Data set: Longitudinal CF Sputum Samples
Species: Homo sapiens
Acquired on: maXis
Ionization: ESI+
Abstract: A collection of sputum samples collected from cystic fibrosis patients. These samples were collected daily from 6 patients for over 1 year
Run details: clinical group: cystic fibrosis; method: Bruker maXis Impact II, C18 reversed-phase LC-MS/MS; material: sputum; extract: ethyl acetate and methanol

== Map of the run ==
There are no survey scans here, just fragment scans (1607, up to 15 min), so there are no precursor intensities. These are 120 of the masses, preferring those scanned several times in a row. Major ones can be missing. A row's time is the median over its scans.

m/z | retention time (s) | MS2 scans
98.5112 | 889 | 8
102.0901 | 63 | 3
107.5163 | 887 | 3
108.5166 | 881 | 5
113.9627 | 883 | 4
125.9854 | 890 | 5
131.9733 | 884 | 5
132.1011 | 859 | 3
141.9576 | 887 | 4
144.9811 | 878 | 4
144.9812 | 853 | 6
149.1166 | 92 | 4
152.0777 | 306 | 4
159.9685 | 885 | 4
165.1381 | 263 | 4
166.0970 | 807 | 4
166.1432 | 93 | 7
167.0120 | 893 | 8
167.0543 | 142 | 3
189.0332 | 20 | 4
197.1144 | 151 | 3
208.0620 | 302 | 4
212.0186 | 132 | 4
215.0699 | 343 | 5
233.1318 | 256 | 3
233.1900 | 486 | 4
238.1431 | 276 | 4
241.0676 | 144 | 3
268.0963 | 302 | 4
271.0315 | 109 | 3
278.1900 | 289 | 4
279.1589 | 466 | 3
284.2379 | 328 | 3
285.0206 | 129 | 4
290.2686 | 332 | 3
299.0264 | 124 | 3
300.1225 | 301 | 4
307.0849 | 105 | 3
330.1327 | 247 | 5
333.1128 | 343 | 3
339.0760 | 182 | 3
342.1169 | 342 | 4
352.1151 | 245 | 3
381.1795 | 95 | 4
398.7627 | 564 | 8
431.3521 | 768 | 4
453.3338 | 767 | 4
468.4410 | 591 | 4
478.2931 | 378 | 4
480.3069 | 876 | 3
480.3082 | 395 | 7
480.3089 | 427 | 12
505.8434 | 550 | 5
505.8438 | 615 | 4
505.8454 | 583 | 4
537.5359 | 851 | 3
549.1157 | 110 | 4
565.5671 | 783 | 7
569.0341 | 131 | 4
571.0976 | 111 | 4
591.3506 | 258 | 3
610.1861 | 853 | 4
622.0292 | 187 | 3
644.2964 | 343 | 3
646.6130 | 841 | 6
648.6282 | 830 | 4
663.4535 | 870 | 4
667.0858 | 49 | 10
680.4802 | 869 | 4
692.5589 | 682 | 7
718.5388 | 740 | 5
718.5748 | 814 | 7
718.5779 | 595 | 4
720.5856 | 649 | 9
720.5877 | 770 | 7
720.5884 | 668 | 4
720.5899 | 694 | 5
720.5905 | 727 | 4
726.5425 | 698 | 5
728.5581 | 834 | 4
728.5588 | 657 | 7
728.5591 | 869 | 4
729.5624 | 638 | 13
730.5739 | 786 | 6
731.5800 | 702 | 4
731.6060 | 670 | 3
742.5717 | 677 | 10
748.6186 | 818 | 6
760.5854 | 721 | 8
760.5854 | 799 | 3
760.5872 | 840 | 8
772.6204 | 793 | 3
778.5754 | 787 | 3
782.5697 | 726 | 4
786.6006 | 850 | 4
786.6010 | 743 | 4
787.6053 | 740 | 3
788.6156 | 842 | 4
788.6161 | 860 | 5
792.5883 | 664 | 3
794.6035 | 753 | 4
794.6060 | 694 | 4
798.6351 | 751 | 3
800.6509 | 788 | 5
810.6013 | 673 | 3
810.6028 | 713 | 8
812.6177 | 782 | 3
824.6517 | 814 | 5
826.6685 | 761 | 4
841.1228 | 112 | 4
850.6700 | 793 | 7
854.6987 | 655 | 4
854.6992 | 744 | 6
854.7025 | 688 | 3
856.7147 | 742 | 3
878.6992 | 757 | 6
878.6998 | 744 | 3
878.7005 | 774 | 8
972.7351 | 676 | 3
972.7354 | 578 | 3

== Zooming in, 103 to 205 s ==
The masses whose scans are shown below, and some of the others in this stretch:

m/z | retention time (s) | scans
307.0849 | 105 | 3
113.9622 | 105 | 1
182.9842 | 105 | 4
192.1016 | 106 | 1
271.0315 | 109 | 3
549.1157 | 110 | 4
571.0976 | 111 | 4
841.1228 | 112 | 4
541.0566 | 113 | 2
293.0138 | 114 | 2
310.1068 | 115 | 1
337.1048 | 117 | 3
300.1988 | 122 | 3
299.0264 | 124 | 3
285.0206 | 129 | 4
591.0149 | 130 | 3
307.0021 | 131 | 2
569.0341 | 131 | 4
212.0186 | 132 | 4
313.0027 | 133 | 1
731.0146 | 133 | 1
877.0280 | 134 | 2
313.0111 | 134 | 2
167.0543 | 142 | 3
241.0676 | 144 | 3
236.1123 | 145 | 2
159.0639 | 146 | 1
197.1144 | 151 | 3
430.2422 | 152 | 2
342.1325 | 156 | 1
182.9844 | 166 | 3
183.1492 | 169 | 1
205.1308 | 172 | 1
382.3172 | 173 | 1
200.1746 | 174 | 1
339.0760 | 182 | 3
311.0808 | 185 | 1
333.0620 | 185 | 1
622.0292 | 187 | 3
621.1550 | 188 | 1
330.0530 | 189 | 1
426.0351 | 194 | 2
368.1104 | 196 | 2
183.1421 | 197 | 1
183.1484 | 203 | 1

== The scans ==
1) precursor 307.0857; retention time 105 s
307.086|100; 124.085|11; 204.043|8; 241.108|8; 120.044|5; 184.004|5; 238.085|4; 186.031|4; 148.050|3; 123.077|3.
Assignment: Tentatively Cc1cc(C)nc(NS(=O)(=O)c2ccc(NC=O)cc2)n1 (C13H14N4O3S, [M+H]+). Class: Benzene and substituted derivatives.
Chance of each structure for C13H14N4O3S [M+H]+: Cc1cc(C)nc(NS(=O)(=O)c2ccc(NC=O)cc2)n1 (69%); none of these (31%)
Peaks: 120.044: C7H6NO+ (C6H9N3O2S lost); 124.085: C6H10N3+ (C7H5NO3S lost); 148.050: C7H6N3O+ (C6H9NO2S lost); 204.043: C6H10N3O3S+ (C7H5N lost); 241.108: C13H13N4O+ (H2O2S lost); 307.086: C13H15N4O3S+ (precursor)

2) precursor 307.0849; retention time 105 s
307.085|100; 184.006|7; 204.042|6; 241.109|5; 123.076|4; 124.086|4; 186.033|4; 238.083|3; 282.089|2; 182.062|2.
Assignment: C13H15N4O3S+; most likely C13H14N4O3S as [M+H]+. No structure assigned. Class: Benzene and substituted derivatives.
Chance of each structure for C13H14N4O3S [M+H]+: Cc1cc(C)nc(NS(=O)(=O)c2ccc(NC=O)cc2)n1 (13%); C=Nc1ccc(S(=O)(=O)Nc2nc(C)cc(C)n2)cc1O (in silico) (11%); formylsulfamethin, Cc1cc(NS(=O)(=O)c2ccc(NC=O)cc2)nc(C)n1 (7%); none of these (69%)
Peaks: 124.086: C6H10N3+ (C7H5NO3S lost); 182.062: C9H12NOS+ (C4H3N3O2 lost); 184.006: C7H6NO3S+ (C6H9N3 lost); 186.033: C6H8N3O2S+ (C7H7NO lost); 241.109: C13H13N4O+ (H2O2S lost); 307.085: C13H15N4O3S+ (precursor)

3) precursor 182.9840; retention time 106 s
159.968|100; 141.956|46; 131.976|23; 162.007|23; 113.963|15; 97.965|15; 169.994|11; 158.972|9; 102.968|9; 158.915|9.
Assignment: Likely inorganic or metal-containing ion.

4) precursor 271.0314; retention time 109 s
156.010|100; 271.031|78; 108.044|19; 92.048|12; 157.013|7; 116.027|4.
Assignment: sulfamethizole, C9H10N4O2S2, [M+H]+, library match (level 2). SMILES Cc1nnc(NS(=O)(=O)c2ccc(N)cc2)s1. (Benzenoids / Benzene and substituted derivatives).
Peaks: 92.048: C6H6N+ (*c1ccc(N)cc1); 108.044: C6H6NO+ (C3H5N3OS2 lost); 116.027: C3H6N3S+ (C6H5NO2S lost); 156.010: C6H6NO2S+ (*S(=O)(=O)c1ccc(N)cc1); 271.031: C9H11N4O2S2+ (precursor)

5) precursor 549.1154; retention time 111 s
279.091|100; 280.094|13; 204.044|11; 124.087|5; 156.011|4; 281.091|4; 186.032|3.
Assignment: Tentative formulas, best first: C24H25N2O11S+ 0.10.

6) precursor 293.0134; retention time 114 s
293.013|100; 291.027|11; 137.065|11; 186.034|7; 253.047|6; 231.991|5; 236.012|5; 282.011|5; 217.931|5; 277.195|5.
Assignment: Comes out with scan 4, and together they fit one molecule, C9H10N4O2S2, as [M+H]+ there and [M+Na]+ here. The ion is then C9H10N4NaO2S2+.

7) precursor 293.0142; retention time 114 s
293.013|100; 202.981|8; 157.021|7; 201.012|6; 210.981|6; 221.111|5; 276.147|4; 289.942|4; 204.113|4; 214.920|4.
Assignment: Elutes with scan 4, and the two masses fit one molecule, C9H10N4O2S2, as [M+H]+ there and [M+Na]+ here. So this ion is probably C9H10N4NaO2S2+.

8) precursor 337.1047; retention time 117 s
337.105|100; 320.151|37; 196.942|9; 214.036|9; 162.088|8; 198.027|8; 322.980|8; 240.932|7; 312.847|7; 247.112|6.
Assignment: Unknown.

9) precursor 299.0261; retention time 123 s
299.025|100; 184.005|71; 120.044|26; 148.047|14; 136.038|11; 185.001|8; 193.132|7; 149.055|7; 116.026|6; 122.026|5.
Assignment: C10H11N4O3S2+; most likely C10H10N4O3S2 as [M+H]+. No structure assigned. Class: Benzene and substituted derivatives.
Chance of each structure for C10H10N4O3S2 [M+H]+: Cc1nnc(NS(=O)(=O)c2ccc(NC=O)cc2)s1 (in silico) (14%); 4-[(5-methyl-1,3,4-thiadiazol-2-yl)sulfamoyl]benzamide, Cc1nnc(NS(=O)(=O)c2ccc(C(N)=O)cc2)s1 (3%); none of these (83%)
Peaks: 120.044: C7H6NO+ (C3H5N3O2S2 lost); 136.038: C7H6NO2+ (C3H5N3OS2 lost); 184.005: C7H6NO3S+ (C3H5N3S lost); 185.001: C6H5N2O3S+ (C4H6N2S lost); 299.025: C10H11N4O3S2+ (precursor)

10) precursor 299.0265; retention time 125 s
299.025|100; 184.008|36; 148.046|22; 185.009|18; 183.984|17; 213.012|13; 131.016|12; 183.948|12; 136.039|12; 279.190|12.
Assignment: The ion is C10H11N4O3S2+. This scan alone may not settle the call.

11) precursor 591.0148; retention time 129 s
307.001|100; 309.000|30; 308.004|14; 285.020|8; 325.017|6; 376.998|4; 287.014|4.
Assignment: The ion is C20H18Cl2N8NaO4S2+. Class: Benzene and substituted derivatives.

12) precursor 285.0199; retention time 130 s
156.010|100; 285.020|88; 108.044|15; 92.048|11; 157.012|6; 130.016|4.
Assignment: C10H9ClN4O2S, seen as [M+H]+; assigned to Sulfachloropyridazine, Nc1ccc(S(=O)(=O)Nc2ccc(Cl)nn2)cc1. Class: Benzene and substituted derivatives.
Chance of each structure for C10H9ClN4O2S [M+H]+: Sulfachloropyridazine, Nc1ccc(S(=O)(=O)Nc2ccc(Cl)nn2)cc1 (91%); Sulfaclozine, Nc1ccc(S(=O)(=O)Nc2cncc(Cl)n2)cc1 (4%); none of these (5%)
Peaks: 92.048: C6H6N+ (*c1ccc(N)cc1); 108.044: C6H6NO+ (C4H4ClN3OS lost); 156.010: C6H6NO2S+ (*S(=O)(=O)c1ccc(N)cc1); 285.020: C10H10ClN4O2S+ (precursor)

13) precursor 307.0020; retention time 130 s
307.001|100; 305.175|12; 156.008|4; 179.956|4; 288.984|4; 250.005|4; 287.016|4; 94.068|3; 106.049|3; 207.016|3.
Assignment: Appears at about the same time as scan 12, and the two masses fit one molecule, C10H9ClN4O2S, as [M+H]+ there and [M+Na]+ here. So this ion is probably C10H9ClN4NaO2S+.

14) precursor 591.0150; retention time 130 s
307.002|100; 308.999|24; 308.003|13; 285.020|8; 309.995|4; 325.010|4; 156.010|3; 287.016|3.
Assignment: Elutes with scan 12, and together they fit one molecule, C10H9ClN4O2S, as [M+H]+ there and [2M+Na]+ here. So this ion is probably C20H18Cl2N8NaO4S2+.

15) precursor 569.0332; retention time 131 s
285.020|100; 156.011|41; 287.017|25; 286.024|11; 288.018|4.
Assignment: Elutes with scan 12, and together they fit one molecule, C10H9ClN4O2S, as [M+H]+ there and [2M+H]+ here. The ion is then C20H19Cl2N8O4S2+.

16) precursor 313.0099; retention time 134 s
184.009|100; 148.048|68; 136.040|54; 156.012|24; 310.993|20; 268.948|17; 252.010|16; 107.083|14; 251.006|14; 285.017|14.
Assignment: No confident match or formula.

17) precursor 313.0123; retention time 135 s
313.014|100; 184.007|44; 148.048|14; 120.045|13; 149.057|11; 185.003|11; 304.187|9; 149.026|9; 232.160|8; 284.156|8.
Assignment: Tentative formulas, best first: C11H9N2O7S+ 0.16.

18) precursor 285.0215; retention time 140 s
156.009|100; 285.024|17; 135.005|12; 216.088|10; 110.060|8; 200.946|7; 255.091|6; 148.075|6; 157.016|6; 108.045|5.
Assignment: Tentatively Sulfaclozine, Nc1ccc(S(=O)(=O)Nc2cncc(Cl)n2)cc1 (C10H9ClN4O2S, [M+H]+). Class: Benzene and substituted derivatives.
Chance of each structure for C10H9ClN4O2S [M+H]+: Sulfaclozine, Nc1ccc(S(=O)(=O)Nc2cncc(Cl)n2)cc1 (61%); Sulfachloropyridazine, Nc1ccc(S(=O)(=O)Nc2ccc(Cl)nn2)cc1 (32%); none of these (7%)
Peaks: 108.045: C6H6NO+ (C4H4ClN3OS lost); 110.060: C6H8NO+ (C4H2ClN3OS lost); 148.075: C9H10NO+ (CClN3OS lost); 157.016: C6H6ClN2O+ (C4H4N2OS lost)

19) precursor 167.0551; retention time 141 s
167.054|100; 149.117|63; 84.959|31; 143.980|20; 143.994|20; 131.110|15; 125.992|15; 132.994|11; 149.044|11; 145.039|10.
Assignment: Precursor loses H2O to 149.044.

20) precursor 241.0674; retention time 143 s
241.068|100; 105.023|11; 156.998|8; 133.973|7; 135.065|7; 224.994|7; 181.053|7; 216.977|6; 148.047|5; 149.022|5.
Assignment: Ion formula probably C9H14NaO6+. This scan alone may not settle the call.

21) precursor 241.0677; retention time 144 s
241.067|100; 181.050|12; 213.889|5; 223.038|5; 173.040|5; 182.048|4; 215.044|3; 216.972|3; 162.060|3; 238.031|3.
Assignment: Tentatively triacetin, CC(=O)OCC(COC(C)=O)OC(C)=O (C9H14O6, [M+Na]+).

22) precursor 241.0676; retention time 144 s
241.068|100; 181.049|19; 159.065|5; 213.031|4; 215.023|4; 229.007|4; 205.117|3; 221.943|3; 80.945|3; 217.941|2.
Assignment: Tentatively triacetin, CC(=O)OCC(COC(C)=O)OC(C)=O (C9H14O6, [M+Na]+).

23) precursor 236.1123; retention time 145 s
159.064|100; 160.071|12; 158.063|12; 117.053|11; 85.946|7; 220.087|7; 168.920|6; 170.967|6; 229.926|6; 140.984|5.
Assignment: Comes out with scan 21, and together they fit one molecule, C9H14O6, as [M+Na]+ there and [M+NH4]+ here. So this ion is probably C9H18NO6+.
Peaks: 117.053: C5H9O3+ (C4H9NO3 lost); 159.064: C7H11O4+ (C2H7NO2 lost)

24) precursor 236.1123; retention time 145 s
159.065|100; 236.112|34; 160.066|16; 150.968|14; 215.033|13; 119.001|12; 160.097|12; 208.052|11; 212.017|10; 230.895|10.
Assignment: Comes out with scan 21, and together they fit one molecule, C9H14O6, as [M+Na]+ there and [M+NH4]+ here. So this ion is probably C9H18NO6+.
Peaks: 159.065: C7H11O4+ (C2H7NO2 lost); 160.097: C7H14NO3+ (C2H4O3 lost); 236.112: C9H18NO6+ (precursor)

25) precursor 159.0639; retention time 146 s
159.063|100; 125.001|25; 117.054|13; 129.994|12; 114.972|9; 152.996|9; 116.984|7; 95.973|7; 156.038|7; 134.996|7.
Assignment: Precursor loses C2H2O to 117.054. Low-mass fragments fit 117.054 C5H9O3+.

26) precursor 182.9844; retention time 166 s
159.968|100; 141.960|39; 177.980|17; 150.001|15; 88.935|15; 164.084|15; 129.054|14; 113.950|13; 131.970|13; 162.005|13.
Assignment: Likely inorganic or metal-containing ion.

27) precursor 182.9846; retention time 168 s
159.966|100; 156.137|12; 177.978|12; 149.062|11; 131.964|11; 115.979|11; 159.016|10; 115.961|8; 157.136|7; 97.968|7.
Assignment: Likely inorganic or metal-containing ion.

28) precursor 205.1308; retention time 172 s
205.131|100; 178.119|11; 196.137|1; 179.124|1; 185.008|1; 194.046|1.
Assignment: The ion is C10H18N2NaO+.
Peaks: 178.119: C9H17NNaO+ (HCN lost); 205.131: C10H18N2NaO+ (precursor)

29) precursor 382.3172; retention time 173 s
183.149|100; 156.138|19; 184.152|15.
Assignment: Ion formula probably C20H40N5O2+. This ion alone may not settle the call.
Peaks: 156.138: C9H18NO+; 183.149: C10H19N2O+ (C10H21N3O lost)

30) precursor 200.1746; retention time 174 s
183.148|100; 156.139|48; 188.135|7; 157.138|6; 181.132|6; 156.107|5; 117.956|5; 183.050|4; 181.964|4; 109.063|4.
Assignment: The ion is C10H22N3O+. This scan alone may not settle the call.
Chance of each structure for C10H18N2O [M+NH4]+: N-(1-cyano-2-methylpropyl)-2,2-dimethylpropanamide, CC(C)C(C#N)NC(=O)C(C)(C)C (14%); N-(2-cyanobutan-2-yl)-2,2-dimethylpropanamide, CCC(C)(C#N)NC(=O)C(C)(C)C (9%); N-(1-cyanobutyl)-2,2-dimethylpropanamide, CCCC(C#N)NC(=O)C(C)(C)C (6%); N-(1-cyano-2-methylpropyl)-3-methylbutanamide, CC(C)CC(=O)NC(C#N)C(C)C (5%); none of these (66%)
Peaks: 183.148: C10H19N2O+ (NH3 lost)

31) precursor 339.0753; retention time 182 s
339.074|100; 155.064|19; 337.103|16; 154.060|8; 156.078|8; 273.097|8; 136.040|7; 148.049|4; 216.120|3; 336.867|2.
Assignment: C13H15N4O5S+; most likely C13H14N4O5S as [M+H]+. No structure assigned.
Chance of each structure for C13H14N4O5S [M+H]+: COc1cc(NS(=O)(=O)c2ccc(NC=O)cc2)nc(OC)n1 (12%); COc1cc(OC)nc(NS(=O)(=O)c2ccc(NC=O)cc2)n1 (in silico) (11%); none of these (77%)
Peaks: 136.040: C7H6NO2+; 148.049: C7H6N3O+ (C6H9NO4S lost); 154.060: C6H8N3O2+ (C7H7NO3S lost); 155.064: C7H11N2S+ (C6H4N2O5 lost); 273.097: C13H13N4O3+ (H2O2S lost); 339.074: C13H15N4O5S+ (precursor)

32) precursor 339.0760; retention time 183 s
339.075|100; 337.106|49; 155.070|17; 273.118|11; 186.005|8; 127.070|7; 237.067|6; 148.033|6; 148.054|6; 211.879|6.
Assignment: Ion formula probably C13H15N4O5S+. This scan alone may not settle the call.

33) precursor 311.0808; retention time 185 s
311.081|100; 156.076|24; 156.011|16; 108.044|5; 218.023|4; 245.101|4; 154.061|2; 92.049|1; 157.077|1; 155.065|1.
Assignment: Sulfadimethoxine, C12H14N4O4S, [M+H]+, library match (level 2). SMILES COc1cc(NS(=O)(=O)c2ccc(N)cc2)nc(OC)n1 Alternative with the same formula: Sulfadoxine (COc1ncnc(NS(=O)(=O)c2ccc(N)cc2)c1OC). Class: Benzenoids / Benzene and substituted derivatives.
Peaks: 92.049: C6H6N+; 108.044: C6H6NO+; 154.061: C6H8N3O2+ (C6H7NO2S lost); 156.011: C6H6NO2S+ (C6H9N3O2 lost); 156.076: C6H10N3O2+ (C6H5NO2S lost); 218.023: C6H8N3O4S+ (C6H7N lost); 245.101: C12H13N4O2+ (H2O2S lost); 311.081: C12H15N4O4S+ (precursor)

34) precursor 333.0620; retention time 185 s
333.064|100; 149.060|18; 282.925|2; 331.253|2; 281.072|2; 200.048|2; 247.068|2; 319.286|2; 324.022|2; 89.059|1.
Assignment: Comes out with scan 33, and together they fit one molecule, C12H14N4O4S, as [M+H]+ there and [M+Na]+ here. [M+Na]+ of C12H14N4O4S, probably Sulfadimethoxine, COc1cc(NS(=O)(=O)c2ccc(N)cc2)nc(OC)n1. Class: Benzene and substituted derivatives. This ion alone may not settle the call.
Peaks: 89.059: C4H9O2+; 149.060: C9H9O2+ (C3H5N4NaO2S lost); 247.068: C10H12N2NaO4+ (C2H2N2S lost); 281.072: C11H13N4O3S+ (CHNaO lost); 333.064: C12H14N4NaO4S+ (precursor)

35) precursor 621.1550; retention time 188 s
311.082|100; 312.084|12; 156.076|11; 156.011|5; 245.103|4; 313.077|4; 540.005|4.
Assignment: Appears at about the same time as scan 33, and the two masses fit one molecule, C12H14N4O4S, as [M+H]+ there and [2M+H]+ here. So this ion is probably C24H29N8O8S2+.
Peaks: 156.011: C6H6NO2S+; 156.076: C6H10N3O2+

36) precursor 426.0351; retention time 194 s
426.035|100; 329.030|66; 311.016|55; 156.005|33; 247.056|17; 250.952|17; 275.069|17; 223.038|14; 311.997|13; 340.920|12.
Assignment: Tentative formulas, best first: C12H17N3O10PS+ 0.11.

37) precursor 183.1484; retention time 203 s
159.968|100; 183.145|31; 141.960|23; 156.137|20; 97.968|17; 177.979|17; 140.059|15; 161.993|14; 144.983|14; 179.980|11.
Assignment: Ion formula probably C10H19N2O+. This scan alone may not settle the call. Much of the strong signal is not assigned to this ion.

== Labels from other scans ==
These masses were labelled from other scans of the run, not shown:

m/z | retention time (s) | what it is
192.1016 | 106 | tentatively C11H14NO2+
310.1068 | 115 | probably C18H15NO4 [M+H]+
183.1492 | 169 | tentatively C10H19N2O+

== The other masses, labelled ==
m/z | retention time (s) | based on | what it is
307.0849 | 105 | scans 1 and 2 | tentatively Cc1cc(C)nc(NS(=O)(=O)c2ccc(NC=O)cc2)n1, C13H14N4O3S [M+H]+
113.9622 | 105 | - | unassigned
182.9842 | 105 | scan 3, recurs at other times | probably an inorganic or metal-containing ion (perhaps background, or a peak's tail)
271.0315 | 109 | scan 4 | putatively sulfamethizole, C9H10N4O2S2 [M+H]+, often an added standard
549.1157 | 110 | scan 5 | unassigned
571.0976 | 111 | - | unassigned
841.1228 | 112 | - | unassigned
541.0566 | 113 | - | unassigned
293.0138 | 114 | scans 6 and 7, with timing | probably [M+Na]+ of the molecule that gives 271.0315 (putatively sulfamethizole), often an added standard
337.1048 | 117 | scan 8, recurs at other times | unassigned (perhaps background, or a peak's tail)
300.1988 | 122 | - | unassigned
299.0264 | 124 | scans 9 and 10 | probably C10H10N4O3S2 [M+H]+
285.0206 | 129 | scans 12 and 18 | Sulfachloropyridazine, C10H9ClN4O2S [M+H]+, often an added standard
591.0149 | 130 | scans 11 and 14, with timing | probably [2M+Na]+ of the molecule that gives 285.0206 (Sulfachloropyridazine), often an added standard
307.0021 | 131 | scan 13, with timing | probably [M+Na]+ of the molecule that gives 285.0206 (Sulfachloropyridazine), often an added standard
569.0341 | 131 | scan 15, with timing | probably [2M+H]+ of the molecule that gives 285.0206 (Sulfachloropyridazine), often an added standard
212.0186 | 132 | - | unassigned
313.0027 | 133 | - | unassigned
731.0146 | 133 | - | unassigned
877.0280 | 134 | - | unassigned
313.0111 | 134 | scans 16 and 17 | unassigned
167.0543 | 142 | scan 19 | unassigned
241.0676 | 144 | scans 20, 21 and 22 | tentatively triacetin, C9H14O6 [M+Na]+
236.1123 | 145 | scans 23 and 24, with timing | probably [M+NH4]+ of the molecule that gives 241.0676 (tentatively triacetin)
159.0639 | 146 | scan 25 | unassigned
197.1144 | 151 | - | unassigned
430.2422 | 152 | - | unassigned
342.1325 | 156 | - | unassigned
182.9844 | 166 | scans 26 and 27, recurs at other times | probably an inorganic or metal-containing ion (perhaps background, or a peak's tail)
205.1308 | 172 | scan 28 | C10H18N2NaO+
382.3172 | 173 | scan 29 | tentatively C20H40N5O2+
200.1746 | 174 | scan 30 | probably C10H22N3O+
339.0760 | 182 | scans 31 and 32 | probably C13H14N4O5S [M+H]+
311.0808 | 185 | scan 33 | putatively Sulfadimethoxine or an isomer, C12H14N4O4S [M+H]+, often an added standard
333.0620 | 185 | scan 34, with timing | probably [M+Na]+ of the molecule that gives 311.0808 (putatively Sulfadimethoxine or an isomer), often an added standard
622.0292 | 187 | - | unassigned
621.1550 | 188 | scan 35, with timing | probably [2M+H]+ of the molecule that gives 311.0808 (putatively Sulfadimethoxine or an isomer), often an added standard
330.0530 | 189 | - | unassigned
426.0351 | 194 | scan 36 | unassigned
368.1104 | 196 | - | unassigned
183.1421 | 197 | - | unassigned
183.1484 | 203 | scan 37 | tentatively C10H19N2O+ (the spectrum may be mixed)

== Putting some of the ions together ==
- At 109 s, 2 masses probably come from one molecule, putatively sulfamethizole (C9H10N4O2S2), often an added standard: 271.0315 [M+H]+ and 293.0138 [M+Na]+.
- At 129 s, 4 masses probably come from one molecule, Sulfachloropyridazine (C10H9ClN4O2S), often an added standard: 285.0206 [M+H]+, 307.0021 [M+Na]+, 569.0341 [2M+H]+ and 591.0149 [2M+Na]+.
- At 144 s, 2 masses probably come from one molecule, tentatively triacetin (C9H14O6): 241.0676 [M+Na]+ and 236.1123 [M+NH4]+.
- At 185 s, 3 masses probably come from one molecule, putatively Sulfadimethoxine or an isomer (C12H14N4O4S), often an added standard: 311.0808 [M+H]+, 333.0620 [M+Na]+ and 621.1550 [2M+H]+.